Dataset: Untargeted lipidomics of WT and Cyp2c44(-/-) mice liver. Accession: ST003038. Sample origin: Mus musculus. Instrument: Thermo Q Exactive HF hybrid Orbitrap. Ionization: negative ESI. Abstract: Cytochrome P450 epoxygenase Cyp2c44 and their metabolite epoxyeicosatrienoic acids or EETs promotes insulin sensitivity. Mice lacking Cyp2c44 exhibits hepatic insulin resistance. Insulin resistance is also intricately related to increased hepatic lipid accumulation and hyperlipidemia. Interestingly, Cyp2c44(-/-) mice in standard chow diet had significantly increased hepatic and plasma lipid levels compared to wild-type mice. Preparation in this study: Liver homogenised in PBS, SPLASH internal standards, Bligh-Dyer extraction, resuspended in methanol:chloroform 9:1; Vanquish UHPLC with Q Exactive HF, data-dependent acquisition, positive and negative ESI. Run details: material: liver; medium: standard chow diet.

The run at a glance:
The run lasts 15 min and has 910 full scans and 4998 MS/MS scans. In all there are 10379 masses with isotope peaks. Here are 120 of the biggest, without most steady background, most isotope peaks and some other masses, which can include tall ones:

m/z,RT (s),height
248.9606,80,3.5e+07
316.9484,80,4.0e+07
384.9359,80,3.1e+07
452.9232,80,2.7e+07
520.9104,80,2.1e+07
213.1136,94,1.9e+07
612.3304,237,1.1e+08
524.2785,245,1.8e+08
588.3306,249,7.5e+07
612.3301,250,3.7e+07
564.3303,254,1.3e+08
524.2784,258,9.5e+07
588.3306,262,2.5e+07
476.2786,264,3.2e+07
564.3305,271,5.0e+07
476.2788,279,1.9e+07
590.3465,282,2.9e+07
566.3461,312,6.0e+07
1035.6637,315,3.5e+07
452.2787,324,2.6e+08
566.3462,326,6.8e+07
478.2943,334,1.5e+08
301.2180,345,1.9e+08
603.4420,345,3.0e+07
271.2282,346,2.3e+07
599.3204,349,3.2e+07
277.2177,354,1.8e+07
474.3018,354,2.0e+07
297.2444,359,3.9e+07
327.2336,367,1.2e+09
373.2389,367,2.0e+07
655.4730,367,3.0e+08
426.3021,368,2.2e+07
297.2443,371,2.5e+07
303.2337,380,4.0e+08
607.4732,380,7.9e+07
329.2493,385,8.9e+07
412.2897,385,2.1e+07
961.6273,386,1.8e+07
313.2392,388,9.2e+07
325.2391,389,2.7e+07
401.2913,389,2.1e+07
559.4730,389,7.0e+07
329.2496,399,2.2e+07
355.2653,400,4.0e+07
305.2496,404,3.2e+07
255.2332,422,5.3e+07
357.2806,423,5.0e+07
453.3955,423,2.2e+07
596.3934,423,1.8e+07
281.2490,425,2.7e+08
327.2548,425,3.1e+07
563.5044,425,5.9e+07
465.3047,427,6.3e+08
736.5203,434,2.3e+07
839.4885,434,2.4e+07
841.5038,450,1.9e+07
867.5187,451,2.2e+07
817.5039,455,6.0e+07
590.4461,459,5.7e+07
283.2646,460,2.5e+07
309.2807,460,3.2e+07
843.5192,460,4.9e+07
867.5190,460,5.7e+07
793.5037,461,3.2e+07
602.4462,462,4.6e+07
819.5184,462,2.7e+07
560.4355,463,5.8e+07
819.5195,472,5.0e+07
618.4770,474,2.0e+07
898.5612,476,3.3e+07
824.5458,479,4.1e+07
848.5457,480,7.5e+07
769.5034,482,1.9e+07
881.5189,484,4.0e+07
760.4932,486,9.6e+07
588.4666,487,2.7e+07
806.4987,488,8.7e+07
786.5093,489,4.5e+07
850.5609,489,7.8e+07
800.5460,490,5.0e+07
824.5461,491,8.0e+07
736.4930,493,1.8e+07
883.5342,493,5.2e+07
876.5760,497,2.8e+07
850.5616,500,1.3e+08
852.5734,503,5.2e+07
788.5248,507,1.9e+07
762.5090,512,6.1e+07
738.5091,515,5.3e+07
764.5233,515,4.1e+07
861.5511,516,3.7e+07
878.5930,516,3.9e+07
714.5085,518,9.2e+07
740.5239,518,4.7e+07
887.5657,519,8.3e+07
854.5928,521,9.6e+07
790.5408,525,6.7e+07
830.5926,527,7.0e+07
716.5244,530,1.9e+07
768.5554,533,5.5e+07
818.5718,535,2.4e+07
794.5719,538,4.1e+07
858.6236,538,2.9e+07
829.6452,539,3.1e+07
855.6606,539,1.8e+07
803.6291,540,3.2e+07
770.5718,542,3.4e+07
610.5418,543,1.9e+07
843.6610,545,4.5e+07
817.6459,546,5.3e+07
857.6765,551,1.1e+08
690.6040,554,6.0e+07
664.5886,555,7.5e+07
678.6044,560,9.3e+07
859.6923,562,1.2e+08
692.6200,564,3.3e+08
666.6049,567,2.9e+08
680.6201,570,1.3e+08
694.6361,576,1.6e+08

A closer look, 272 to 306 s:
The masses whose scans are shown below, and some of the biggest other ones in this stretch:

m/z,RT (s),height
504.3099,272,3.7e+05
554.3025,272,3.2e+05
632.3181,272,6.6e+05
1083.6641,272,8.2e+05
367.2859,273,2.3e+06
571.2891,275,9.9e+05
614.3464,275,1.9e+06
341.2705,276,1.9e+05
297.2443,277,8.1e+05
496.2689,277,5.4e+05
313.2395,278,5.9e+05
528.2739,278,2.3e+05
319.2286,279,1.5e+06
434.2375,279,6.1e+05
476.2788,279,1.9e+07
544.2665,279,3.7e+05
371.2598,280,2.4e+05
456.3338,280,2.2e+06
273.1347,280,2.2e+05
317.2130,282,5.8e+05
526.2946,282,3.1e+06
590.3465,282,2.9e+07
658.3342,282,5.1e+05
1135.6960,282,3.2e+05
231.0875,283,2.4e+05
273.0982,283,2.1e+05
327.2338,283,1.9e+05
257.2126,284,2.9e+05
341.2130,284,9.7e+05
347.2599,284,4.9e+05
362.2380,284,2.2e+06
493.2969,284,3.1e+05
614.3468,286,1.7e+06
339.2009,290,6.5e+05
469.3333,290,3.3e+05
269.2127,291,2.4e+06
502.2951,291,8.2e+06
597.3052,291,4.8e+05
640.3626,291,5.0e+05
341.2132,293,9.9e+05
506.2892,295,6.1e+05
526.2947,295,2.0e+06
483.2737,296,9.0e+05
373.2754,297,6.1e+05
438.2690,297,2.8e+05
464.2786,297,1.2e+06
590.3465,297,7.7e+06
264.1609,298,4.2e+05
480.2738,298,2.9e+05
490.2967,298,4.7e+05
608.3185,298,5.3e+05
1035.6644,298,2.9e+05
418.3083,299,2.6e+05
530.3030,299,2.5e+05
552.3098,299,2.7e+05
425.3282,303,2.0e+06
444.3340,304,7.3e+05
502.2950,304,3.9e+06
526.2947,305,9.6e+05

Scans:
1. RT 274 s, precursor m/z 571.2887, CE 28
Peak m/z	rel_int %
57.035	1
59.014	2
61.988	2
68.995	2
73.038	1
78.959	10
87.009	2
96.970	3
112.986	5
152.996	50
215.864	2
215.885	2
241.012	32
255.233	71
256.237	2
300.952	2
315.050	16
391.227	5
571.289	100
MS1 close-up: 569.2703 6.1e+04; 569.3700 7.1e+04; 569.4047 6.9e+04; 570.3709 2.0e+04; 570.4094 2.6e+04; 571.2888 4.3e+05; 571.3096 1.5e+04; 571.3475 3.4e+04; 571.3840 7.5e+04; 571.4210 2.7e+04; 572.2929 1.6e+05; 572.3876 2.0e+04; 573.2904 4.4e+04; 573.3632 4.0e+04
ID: LPI 16:0, C25H49O12P, [M-H]-; lysophosphatidylinositol by its class-specific fragments.
Peak assignments: 78.959: O3P-; 96.970: H2O4P-; 152.996: C3H6O5P-; 241.012: C6H10O8P-; 255.233: C16H31O2-; 315.050: C9H16O10P-; 391.227: C19H36O6P- (loss of C6H12O6); 571.289: C25H48O12P- (precursor)

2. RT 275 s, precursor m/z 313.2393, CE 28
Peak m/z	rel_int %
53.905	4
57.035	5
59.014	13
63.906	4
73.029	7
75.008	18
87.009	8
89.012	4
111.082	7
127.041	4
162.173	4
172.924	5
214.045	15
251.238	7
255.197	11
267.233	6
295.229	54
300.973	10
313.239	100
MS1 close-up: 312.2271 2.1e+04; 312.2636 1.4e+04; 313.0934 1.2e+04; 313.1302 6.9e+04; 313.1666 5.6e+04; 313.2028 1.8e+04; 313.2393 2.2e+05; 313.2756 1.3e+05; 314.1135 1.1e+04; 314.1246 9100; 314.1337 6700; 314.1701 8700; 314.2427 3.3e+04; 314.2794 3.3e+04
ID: Tentative composition C18H33O4-. The spectrum may be mixed.
Peak assignments: 57.035: C3H5O-; 59.014: C2H3O2-; 73.029: C3H5O2-; 75.008: C2H3O3-; 87.009: C3H3O3-; 111.082: C7H11O-; 127.041: C6H7O3- (loss of C12H26O); 251.238: C17H31O- (loss of CH2O3); 255.197: C15H27O3- (loss of C3H6O); 267.233: C17H31O2- (loss of CH2O2); 295.229: C18H31O3- (loss of H2O); 313.239: C18H33O4- (precursor)

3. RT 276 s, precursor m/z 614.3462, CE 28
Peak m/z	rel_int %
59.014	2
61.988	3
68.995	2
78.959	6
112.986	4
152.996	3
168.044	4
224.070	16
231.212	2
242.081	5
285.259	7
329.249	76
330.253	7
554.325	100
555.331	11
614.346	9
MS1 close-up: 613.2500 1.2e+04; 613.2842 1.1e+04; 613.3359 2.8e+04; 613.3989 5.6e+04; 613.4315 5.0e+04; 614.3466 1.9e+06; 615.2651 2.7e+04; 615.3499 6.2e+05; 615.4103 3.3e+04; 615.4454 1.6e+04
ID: [M+HCOO]- of LPC 22:5, C30H52NO7P (rule-based lipid annotation).
Peak assignments: 78.959: O3P-; 224.070: C7H15NO5P-; 242.081: C7H17NO6P-; 285.259: C21H33-; 329.249: C22H33O2-; 554.325: C29H49NO7P- (loss of C2H4O2); 614.346: C31H53NO9P- (precursor)

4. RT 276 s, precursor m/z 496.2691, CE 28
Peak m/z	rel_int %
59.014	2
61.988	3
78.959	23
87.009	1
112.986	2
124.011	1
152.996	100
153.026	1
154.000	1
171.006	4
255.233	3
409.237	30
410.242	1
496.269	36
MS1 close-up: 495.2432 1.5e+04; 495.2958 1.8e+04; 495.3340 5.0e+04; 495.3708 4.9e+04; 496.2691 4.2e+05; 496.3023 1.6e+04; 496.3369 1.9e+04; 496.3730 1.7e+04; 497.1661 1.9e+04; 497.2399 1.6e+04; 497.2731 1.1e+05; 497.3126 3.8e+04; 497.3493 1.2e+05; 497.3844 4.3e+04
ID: Composition C22H43NO9P-; not identified further. Class: Glycerophospholipids.
Peak assignments: 78.959: O3P-; 152.996: C3H6O5P-; 409.237: C19H38O7P- (loss of C3H5NO2); 496.269: C22H43NO9P- (precursor)

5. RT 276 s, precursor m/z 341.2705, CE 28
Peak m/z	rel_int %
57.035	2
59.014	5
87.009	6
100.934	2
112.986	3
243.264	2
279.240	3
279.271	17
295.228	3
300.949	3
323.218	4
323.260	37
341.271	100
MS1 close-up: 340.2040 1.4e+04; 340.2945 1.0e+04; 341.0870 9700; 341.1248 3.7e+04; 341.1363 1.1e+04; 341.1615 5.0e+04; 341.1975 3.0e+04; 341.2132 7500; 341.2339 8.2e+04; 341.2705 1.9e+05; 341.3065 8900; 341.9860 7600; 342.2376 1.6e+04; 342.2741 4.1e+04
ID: Likely formula C20H38O4 ([M-H]-, ion C20H37O4-).
Peak assignments: 57.035: C3H5O-; 59.014: C2H3O2-; 87.009: C3H3O3-; 279.271: C19H35O- (loss of CH2O3); 295.228: C18H31O3- (loss of C2H6O); 323.260: C20H35O3- (loss of H2O); 341.271: C20H37O4- (precursor)
Chance of each structure for C20H38O4 [M-H]-: Eicosanedioic acid, O=C(O)CCCCCCCCCCCCCCCCCCC(=O)O (0.34); 2,6,10,14-tetramethylhexadecanedioic acid, CC(CCCC(C)CCCC(C)C(=O)O)CCCC(C)CC(=O)O (0.07); other (0.59)

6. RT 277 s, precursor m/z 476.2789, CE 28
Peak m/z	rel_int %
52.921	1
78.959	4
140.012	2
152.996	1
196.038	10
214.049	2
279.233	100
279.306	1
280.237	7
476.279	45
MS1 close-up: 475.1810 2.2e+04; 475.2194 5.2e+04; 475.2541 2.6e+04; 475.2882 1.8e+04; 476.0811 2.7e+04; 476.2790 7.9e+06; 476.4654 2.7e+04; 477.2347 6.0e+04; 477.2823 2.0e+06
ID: lysophosphatidylethanolamine; LPE 18:2; C23H44NO7P; [M-H]-.
Peak assignments: 78.959: O3P-; 196.038: C5H11NO5P-; 279.233: C18H31O2- (loss of C5H12NO5P); 476.279: C23H43NO7P- (precursor)

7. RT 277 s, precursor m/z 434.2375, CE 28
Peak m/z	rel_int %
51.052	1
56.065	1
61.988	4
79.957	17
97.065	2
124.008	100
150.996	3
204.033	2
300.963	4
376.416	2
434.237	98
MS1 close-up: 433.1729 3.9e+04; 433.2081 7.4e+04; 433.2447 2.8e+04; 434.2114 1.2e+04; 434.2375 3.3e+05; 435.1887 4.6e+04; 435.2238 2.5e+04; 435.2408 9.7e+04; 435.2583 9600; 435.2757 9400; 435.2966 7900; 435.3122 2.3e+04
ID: Tentative composition C24H36NO4S-.
Peak assignments: 124.008: C2H6NO3S-; 434.237: C24H36NO4S- (precursor)

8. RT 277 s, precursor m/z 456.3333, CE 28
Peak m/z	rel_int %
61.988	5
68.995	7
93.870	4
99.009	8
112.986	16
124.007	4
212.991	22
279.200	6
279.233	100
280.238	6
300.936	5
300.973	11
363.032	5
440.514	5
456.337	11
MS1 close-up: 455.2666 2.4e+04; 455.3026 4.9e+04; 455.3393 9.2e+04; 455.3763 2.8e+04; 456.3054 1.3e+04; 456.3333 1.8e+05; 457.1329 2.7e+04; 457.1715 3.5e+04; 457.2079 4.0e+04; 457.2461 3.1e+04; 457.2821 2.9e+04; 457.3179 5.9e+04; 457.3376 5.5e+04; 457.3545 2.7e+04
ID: Small ions: 99.009 C4H3O3-. Candidate ion formulas, none certain: C25H46NO6- 0.37.

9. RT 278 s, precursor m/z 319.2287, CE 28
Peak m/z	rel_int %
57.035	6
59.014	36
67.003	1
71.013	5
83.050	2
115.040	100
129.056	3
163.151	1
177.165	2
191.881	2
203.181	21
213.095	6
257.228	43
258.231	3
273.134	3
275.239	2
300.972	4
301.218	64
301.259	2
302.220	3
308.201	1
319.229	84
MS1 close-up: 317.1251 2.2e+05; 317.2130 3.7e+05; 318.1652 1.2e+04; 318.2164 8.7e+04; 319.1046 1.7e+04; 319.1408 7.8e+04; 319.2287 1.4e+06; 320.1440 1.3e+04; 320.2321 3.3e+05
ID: C20H32O3, seen as [M-H]-: FA 20:4;O.
Peak assignments: 57.035: C3H5O-; 59.014: C2H3O2-; 71.013: C3H3O2-; 115.040: C5H7O3-; 129.056: C6H9O3- (loss of C14H22); 177.165: C13H21- (loss of C7H10O3); 203.181: C15H23- (loss of C5H8O3); 257.228: C19H29- (loss of CH2O3); 275.239: C19H31O- (loss of CO2); 301.218: C20H29O2- (loss of H2O); 319.229: C20H31O3- (precursor)

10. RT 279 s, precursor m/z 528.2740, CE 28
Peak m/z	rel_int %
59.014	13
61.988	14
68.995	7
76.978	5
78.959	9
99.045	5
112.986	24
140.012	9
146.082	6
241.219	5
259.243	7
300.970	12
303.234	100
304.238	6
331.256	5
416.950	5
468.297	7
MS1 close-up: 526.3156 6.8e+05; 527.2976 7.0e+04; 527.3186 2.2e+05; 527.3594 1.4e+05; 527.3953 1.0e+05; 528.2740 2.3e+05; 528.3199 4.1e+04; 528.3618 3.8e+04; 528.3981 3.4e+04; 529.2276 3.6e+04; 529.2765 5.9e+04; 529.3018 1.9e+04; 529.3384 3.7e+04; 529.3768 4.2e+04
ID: Small ions: 146.082 C6H12NO3-, 99.045 C5H7O2-, 59.014 C2H3O2-.

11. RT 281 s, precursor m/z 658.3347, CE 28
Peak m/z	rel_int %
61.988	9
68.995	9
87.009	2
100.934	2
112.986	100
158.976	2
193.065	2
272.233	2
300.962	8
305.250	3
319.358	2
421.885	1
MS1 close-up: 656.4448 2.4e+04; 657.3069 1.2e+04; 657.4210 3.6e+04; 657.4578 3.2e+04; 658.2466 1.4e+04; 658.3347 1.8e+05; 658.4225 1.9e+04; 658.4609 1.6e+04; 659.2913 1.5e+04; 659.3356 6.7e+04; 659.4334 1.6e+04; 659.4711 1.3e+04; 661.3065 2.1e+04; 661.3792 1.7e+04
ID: Tentative composition C30H54NNaO11P-. Another ion of the same compound would help confirm this.
Peak assignments: 68.995: CH2NaO2-; 112.986: C2H2NaO4-

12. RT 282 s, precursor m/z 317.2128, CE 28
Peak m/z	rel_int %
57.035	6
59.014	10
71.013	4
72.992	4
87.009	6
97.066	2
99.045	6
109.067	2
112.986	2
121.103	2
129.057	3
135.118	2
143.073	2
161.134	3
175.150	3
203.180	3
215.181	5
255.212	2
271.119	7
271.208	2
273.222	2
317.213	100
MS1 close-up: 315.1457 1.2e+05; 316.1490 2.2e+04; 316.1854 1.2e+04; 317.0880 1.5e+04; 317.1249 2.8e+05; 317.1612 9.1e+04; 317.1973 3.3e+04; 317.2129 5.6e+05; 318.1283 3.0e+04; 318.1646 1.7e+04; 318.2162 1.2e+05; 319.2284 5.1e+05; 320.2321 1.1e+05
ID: Composition C20H29O3-; not identified further.
Peak assignments: 57.035: C3H5O-; 59.014: C2H3O2-; 71.013: C3H3O2-; 72.992: C2HO3-; 87.009: C3H3O3-; 97.066: C6H9O-; 99.045: C5H7O2-; 109.067: C7H9O-; 121.103: C9H13- (loss of C11H16O3); 135.118: C10H15- (loss of C10H14O3); 161.134: C12H17- (loss of C8H12O3); 175.150: C13H19- (loss of C7H10O3); 203.180: C15H23- (loss of C5H6O3); 215.181: C16H23- (loss of C4H6O3); 255.212: C19H27- (loss of CH2O3); 271.208: C19H27O- (loss of CH2O2); 273.222: C19H29O- (loss of CO2); 317.213: C20H29O3- (precursor)

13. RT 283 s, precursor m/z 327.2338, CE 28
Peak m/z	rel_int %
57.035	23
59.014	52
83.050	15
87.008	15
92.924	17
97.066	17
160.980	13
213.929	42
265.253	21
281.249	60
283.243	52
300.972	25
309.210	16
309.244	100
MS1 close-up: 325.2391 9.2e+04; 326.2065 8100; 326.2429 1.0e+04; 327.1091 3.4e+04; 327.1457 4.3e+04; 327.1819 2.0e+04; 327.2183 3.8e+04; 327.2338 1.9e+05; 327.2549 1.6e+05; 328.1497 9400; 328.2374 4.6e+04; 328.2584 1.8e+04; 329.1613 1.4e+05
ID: Tentative composition C22H31O2-. The spectrum may be mixed.

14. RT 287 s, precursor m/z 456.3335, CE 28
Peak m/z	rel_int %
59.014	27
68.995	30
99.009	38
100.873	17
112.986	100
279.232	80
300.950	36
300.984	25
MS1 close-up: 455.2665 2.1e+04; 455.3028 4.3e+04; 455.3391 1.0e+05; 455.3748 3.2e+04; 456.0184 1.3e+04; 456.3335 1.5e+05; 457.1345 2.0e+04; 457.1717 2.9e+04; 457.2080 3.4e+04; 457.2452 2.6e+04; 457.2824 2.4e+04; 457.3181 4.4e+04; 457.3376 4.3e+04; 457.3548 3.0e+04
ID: Tentative composition C25H46NO6-. Some main peaks are unassigned, so the spectrum may be mixed.

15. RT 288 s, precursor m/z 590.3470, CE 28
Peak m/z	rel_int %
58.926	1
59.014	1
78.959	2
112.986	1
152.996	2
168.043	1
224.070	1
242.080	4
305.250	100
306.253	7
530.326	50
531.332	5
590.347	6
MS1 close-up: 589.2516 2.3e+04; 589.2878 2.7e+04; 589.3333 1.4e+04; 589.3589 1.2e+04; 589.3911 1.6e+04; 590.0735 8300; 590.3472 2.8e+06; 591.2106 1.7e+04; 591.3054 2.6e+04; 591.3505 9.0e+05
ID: Lipid: LPC 20:3 (C28H52NO7P, [M+HCOO]-).
Peak assignments: 305.250: C20H33O2-; 530.326: C27H49NO7P- (loss of C2H4O2); 590.347: C29H53NO9P- (precursor)

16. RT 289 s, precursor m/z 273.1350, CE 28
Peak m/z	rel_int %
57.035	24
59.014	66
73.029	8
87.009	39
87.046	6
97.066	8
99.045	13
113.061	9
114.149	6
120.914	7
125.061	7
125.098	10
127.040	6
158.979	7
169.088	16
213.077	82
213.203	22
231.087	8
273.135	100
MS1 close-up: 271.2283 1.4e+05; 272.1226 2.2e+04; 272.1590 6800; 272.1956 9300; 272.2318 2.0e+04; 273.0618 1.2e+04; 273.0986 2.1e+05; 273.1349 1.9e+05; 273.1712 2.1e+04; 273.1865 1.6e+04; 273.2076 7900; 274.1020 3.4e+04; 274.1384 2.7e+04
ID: Composition C13H21O6-; not identified further.
Peak assignments: 57.035: C3H5O-; 59.014: C2H3O2-; 73.029: C3H5O2-; 87.009: C3H3O3- (loss of C10H18O3); 87.046: C4H7O2- (loss of C9H14O4); 97.066: C6H9O- (loss of C7H12O5); 99.045: C5H7O2- (loss of C8H14O4); 113.061: C6H9O2- (loss of C7H12O4); 125.061: C7H9O2- (loss of C6H12O4); 125.098: C8H13O- (loss of C5H8O5); 127.040: C6H7O3- (loss of C7H14O3); 169.088: C9H13O3- (loss of C4H8O3); 213.077: C10H13O5- (loss of C3H8O); 231.087: C10H15O6- (loss of C3H6); 273.135: C13H21O6- (precursor)

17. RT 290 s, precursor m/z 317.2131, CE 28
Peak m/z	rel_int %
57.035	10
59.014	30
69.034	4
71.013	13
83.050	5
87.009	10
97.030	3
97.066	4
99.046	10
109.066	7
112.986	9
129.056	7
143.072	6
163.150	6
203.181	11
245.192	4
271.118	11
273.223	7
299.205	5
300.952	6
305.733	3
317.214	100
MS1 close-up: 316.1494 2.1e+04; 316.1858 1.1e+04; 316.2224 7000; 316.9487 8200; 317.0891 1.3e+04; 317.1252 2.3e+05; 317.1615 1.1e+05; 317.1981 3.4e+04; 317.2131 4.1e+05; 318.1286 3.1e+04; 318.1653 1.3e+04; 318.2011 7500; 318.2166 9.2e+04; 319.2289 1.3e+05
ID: Composition C20H29O3-; not identified further.
Peak assignments: 57.035: C3H5O-; 59.014: C2H3O2-; 69.034: C4H5O-; 71.013: C3H3O2-; 83.050: C5H7O-; 87.009: C3H3O3-; 97.030: C5H5O2-; 97.066: C6H9O-; 99.046: C5H7O2-; 109.066: C7H9O-; 129.056: C6H9O3- (loss of C14H20); 143.072: C7H11O3- (loss of C13H18); 163.150: C12H19- (loss of C8H10O3); 203.181: C15H23- (loss of C5H6O3); 245.192: C17H25O- (loss of C3H4O2); 273.223: C19H29O- (loss of CO2); 317.214: C20H29O3- (precursor)

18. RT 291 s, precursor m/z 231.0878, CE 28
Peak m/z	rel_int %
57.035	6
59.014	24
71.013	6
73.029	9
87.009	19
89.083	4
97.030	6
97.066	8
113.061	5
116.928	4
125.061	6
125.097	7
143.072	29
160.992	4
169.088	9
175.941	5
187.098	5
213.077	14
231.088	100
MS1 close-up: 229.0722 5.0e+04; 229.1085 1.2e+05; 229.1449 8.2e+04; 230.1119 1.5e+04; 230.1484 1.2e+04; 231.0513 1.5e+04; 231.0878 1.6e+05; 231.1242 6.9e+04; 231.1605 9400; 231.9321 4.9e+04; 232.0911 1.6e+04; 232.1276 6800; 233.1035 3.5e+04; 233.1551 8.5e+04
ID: Composition C10H15O6-; not identified further.
Peak assignments: 57.035: C3H5O- (loss of C7H10O5); 59.014: C2H3O2- (loss of C8H12O4); 73.029: C3H5O2- (loss of C7H10O4); 87.009: C3H3O3- (loss of C7H12O3); 97.030: C5H5O2- (loss of C5H10O4); 97.066: C6H9O- (loss of C4H6O5); 113.061: C6H9O2- (loss of C4H6O4); 125.061: C7H9O2- (loss of C3H6O4); 125.097: C8H13O- (loss of C2H2O5); 143.072: C7H11O3- (loss of C3H4O3); 169.088: C9H13O3- (loss of CH2O3); 187.098: C9H15O4- (loss of CO2); 213.077: C10H13O5- (loss of H2O); 231.088: C10H15O6- (precursor)

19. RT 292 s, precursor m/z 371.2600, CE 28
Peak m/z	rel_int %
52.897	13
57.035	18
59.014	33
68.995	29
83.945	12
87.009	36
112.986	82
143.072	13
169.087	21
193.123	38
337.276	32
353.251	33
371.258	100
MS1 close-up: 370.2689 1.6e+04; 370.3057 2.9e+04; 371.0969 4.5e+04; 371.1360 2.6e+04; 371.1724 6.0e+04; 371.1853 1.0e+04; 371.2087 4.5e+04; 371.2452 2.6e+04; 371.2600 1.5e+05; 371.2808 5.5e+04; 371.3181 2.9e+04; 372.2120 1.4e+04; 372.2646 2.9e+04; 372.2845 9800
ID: Tentative composition C24H35O3-. A better scan would help confirm this. The spectrum may be mixed.

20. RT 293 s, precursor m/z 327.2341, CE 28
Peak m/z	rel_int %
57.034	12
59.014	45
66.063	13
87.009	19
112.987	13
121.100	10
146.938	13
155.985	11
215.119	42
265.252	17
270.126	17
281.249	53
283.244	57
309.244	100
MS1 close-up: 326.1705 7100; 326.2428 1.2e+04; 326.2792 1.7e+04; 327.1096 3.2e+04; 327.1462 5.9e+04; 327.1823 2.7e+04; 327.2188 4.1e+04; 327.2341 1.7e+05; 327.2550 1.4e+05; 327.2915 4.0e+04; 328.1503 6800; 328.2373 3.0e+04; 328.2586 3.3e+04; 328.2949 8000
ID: Tentative composition C22H31O2-. May be an in-source fragment. The spectrum may be mixed.

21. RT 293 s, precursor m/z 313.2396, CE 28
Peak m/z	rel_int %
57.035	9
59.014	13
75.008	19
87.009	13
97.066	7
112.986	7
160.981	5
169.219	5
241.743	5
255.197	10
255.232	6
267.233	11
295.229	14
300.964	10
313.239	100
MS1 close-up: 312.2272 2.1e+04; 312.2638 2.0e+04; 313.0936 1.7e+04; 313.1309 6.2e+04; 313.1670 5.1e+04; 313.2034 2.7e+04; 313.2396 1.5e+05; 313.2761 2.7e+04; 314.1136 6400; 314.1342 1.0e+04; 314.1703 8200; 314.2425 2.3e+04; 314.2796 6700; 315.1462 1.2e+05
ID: Tentative composition C18H33O4-. The spectrum may be mixed.
Peak assignments: 57.035: C3H5O-; 59.014: C2H3O2-; 75.008: C2H3O3-; 87.009: C3H3O3-; 97.066: C6H9O-; 255.197: C15H27O3- (loss of C3H6O); 267.233: C17H31O2- (loss of CH2O2); 295.229: C18H31O3- (loss of H2O); 313.239: C18H33O4- (precursor)

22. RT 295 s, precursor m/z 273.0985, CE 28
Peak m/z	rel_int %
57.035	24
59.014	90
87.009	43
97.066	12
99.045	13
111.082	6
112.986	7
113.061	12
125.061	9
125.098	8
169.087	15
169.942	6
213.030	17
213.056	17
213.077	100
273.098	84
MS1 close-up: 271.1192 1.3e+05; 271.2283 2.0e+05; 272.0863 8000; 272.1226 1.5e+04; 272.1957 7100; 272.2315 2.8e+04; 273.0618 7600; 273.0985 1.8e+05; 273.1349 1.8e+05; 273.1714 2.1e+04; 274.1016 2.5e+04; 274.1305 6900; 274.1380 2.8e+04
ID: Composition C12H17O7-; not identified further.
Peak assignments: 57.035: C3H5O-; 59.014: C2H3O2-; 87.009: C3H3O3- (loss of C9H14O4); 97.066: C6H9O- (loss of C6H8O6); 99.045: C5H7O2- (loss of C7H10O5); 111.082: C7H11O- (loss of C5H6O6); 113.061: C6H9O2- (loss of C6H8O5); 125.061: C7H9O2- (loss of C5H8O5); 125.098: C8H13O- (loss of C4H4O6); 169.087: C9H13O3- (loss of C3H4O4); 213.077: C10H13O5- (loss of C2H4O2); 273.098: C12H17O7- (precursor)

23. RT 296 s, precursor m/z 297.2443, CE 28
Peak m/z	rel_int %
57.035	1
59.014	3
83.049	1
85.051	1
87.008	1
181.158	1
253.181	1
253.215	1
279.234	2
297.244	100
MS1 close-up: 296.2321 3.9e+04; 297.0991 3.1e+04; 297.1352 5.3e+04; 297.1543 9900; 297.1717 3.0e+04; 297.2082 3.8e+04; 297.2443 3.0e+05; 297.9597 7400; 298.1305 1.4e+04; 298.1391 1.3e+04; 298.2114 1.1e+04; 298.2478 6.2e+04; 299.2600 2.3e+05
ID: Composition C18H33O3-; not identified further.
Peak assignments: 57.035: C3H5O-; 59.014: C2H3O2-; 87.008: C3H3O3-; 253.181: C15H25O3- (loss of C3H8); 279.234: C18H31O2- (loss of H2O); 297.244: C18H33O3- (precursor)

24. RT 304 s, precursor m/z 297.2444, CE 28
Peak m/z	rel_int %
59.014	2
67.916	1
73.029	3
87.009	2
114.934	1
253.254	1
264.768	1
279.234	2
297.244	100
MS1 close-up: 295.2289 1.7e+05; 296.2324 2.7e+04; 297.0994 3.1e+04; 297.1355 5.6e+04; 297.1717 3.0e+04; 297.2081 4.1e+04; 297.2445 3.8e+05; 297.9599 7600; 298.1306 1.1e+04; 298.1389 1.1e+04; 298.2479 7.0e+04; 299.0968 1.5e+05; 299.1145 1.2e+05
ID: Composition C18H33O3-; not identified further.
Peak assignments: 59.014: C2H3O2-; 73.029: C3H5O2-; 87.009: C3H3O3-; 253.254: C17H33O- (loss of CO2); 279.234: C18H31O2- (loss of H2O); 297.244: C18H33O3- (precursor)

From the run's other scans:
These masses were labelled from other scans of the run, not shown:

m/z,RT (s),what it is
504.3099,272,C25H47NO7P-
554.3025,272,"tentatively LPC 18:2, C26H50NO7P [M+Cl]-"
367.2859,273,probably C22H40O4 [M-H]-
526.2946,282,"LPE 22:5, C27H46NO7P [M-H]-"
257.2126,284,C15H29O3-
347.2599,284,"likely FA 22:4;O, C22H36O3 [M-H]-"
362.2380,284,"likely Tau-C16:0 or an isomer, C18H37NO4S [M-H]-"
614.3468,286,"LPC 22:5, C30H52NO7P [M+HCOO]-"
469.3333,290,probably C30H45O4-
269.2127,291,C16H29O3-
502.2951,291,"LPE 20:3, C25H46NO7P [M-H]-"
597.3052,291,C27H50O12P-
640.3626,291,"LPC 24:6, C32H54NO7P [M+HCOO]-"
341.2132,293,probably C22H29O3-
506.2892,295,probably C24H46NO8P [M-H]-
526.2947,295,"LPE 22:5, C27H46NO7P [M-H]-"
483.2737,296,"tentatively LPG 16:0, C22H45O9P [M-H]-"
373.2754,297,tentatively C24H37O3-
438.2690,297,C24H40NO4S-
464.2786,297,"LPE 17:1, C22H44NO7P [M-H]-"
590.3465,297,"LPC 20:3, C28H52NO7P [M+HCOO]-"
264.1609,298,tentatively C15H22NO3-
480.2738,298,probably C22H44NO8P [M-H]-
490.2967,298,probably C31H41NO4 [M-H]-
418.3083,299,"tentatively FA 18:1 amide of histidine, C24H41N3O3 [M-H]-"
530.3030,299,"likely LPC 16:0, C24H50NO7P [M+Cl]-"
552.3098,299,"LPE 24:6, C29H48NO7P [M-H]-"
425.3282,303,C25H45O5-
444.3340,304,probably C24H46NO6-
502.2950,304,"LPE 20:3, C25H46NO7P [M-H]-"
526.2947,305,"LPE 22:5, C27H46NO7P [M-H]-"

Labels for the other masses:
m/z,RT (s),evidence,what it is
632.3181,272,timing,probably [M+CF3COO]- of the molecule that gives 554.3025 (tentatively LPC 18:2)
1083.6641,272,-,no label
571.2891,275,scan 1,"LPI 16:0, C25H49O12P [M-H]-"
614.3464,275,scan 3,"LPC 22:5, C30H52NO7P [M+HCOO]-"
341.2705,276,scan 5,probably C20H38O4 [M-H]-
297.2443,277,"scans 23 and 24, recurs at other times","C18H33O3- (perhaps background, or a peak's tail)"
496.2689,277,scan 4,C22H43NO9P-
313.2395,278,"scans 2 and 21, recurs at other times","tentatively C18H33O4- (the spectrum may be mixed) (perhaps background, or a peak's tail)"
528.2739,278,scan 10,no label
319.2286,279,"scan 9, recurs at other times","putatively FA 20:4;O, C20H32O3 [M-H]- (perhaps background, or a peak's tail)"
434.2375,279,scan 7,tentatively C24H36NO4S-
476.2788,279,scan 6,"LPE 18:2, C23H44NO7P [M-H]-"
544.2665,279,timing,probably [M-H+HCOONa]- of the molecule that gives 476.2788 (LPE 18:2)
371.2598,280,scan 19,tentatively C24H35O3- (the spectrum may be mixed)
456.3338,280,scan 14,tentatively C25H46NO6- (the spectrum may be mixed)
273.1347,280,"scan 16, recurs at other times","C13H21O6- (perhaps background, or a peak's tail)"
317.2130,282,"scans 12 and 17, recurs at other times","C20H29O3- (perhaps background, or a peak's tail)"
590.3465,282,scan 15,"LPC 20:3, C28H52NO7P [M+HCOO]-"
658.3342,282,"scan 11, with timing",probably [M+HCOO+HCOONa]- of the molecule that gives 590.3465 (LPC 20:3)
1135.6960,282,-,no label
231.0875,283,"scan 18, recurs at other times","C10H15O6- (perhaps background, or a peak's tail)"
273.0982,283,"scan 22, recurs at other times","C12H17O7- (perhaps background, or a peak's tail)"
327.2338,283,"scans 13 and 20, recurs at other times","tentatively C22H31O2- (the spectrum may be mixed) (perhaps background, or a peak's tail)"
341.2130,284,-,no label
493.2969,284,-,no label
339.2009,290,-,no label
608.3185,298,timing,probably [M+CF3COO]- of the molecule that gives 530.3030 (likely LPC 16:0)
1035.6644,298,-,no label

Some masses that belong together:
- At 272 s, 2 masses probably come from one molecule, tentatively LPC 18:2 (C26H50NO7P): 554.3025 [M+Cl]- and 632.3181 [M+CF3COO]-.
- At 279 s, 2 masses probably come from one molecule, LPE 18:2 (C23H44NO7P): 476.2788 [M-H]- and 544.2665 [M-H+HCOONa]-.
- At 282 s, 2 masses probably come from one molecule, LPC 20:3 (C28H52NO7P): 590.3465 [M+HCOO]- and 658.3342 [M+HCOO+HCOONa]-.
- At 299 s, 2 masses probably come from one molecule, likely LPC 16:0 (C24H50NO7P): 530.3030 [M+Cl]- and 608.3185 [M+CF3COO]-.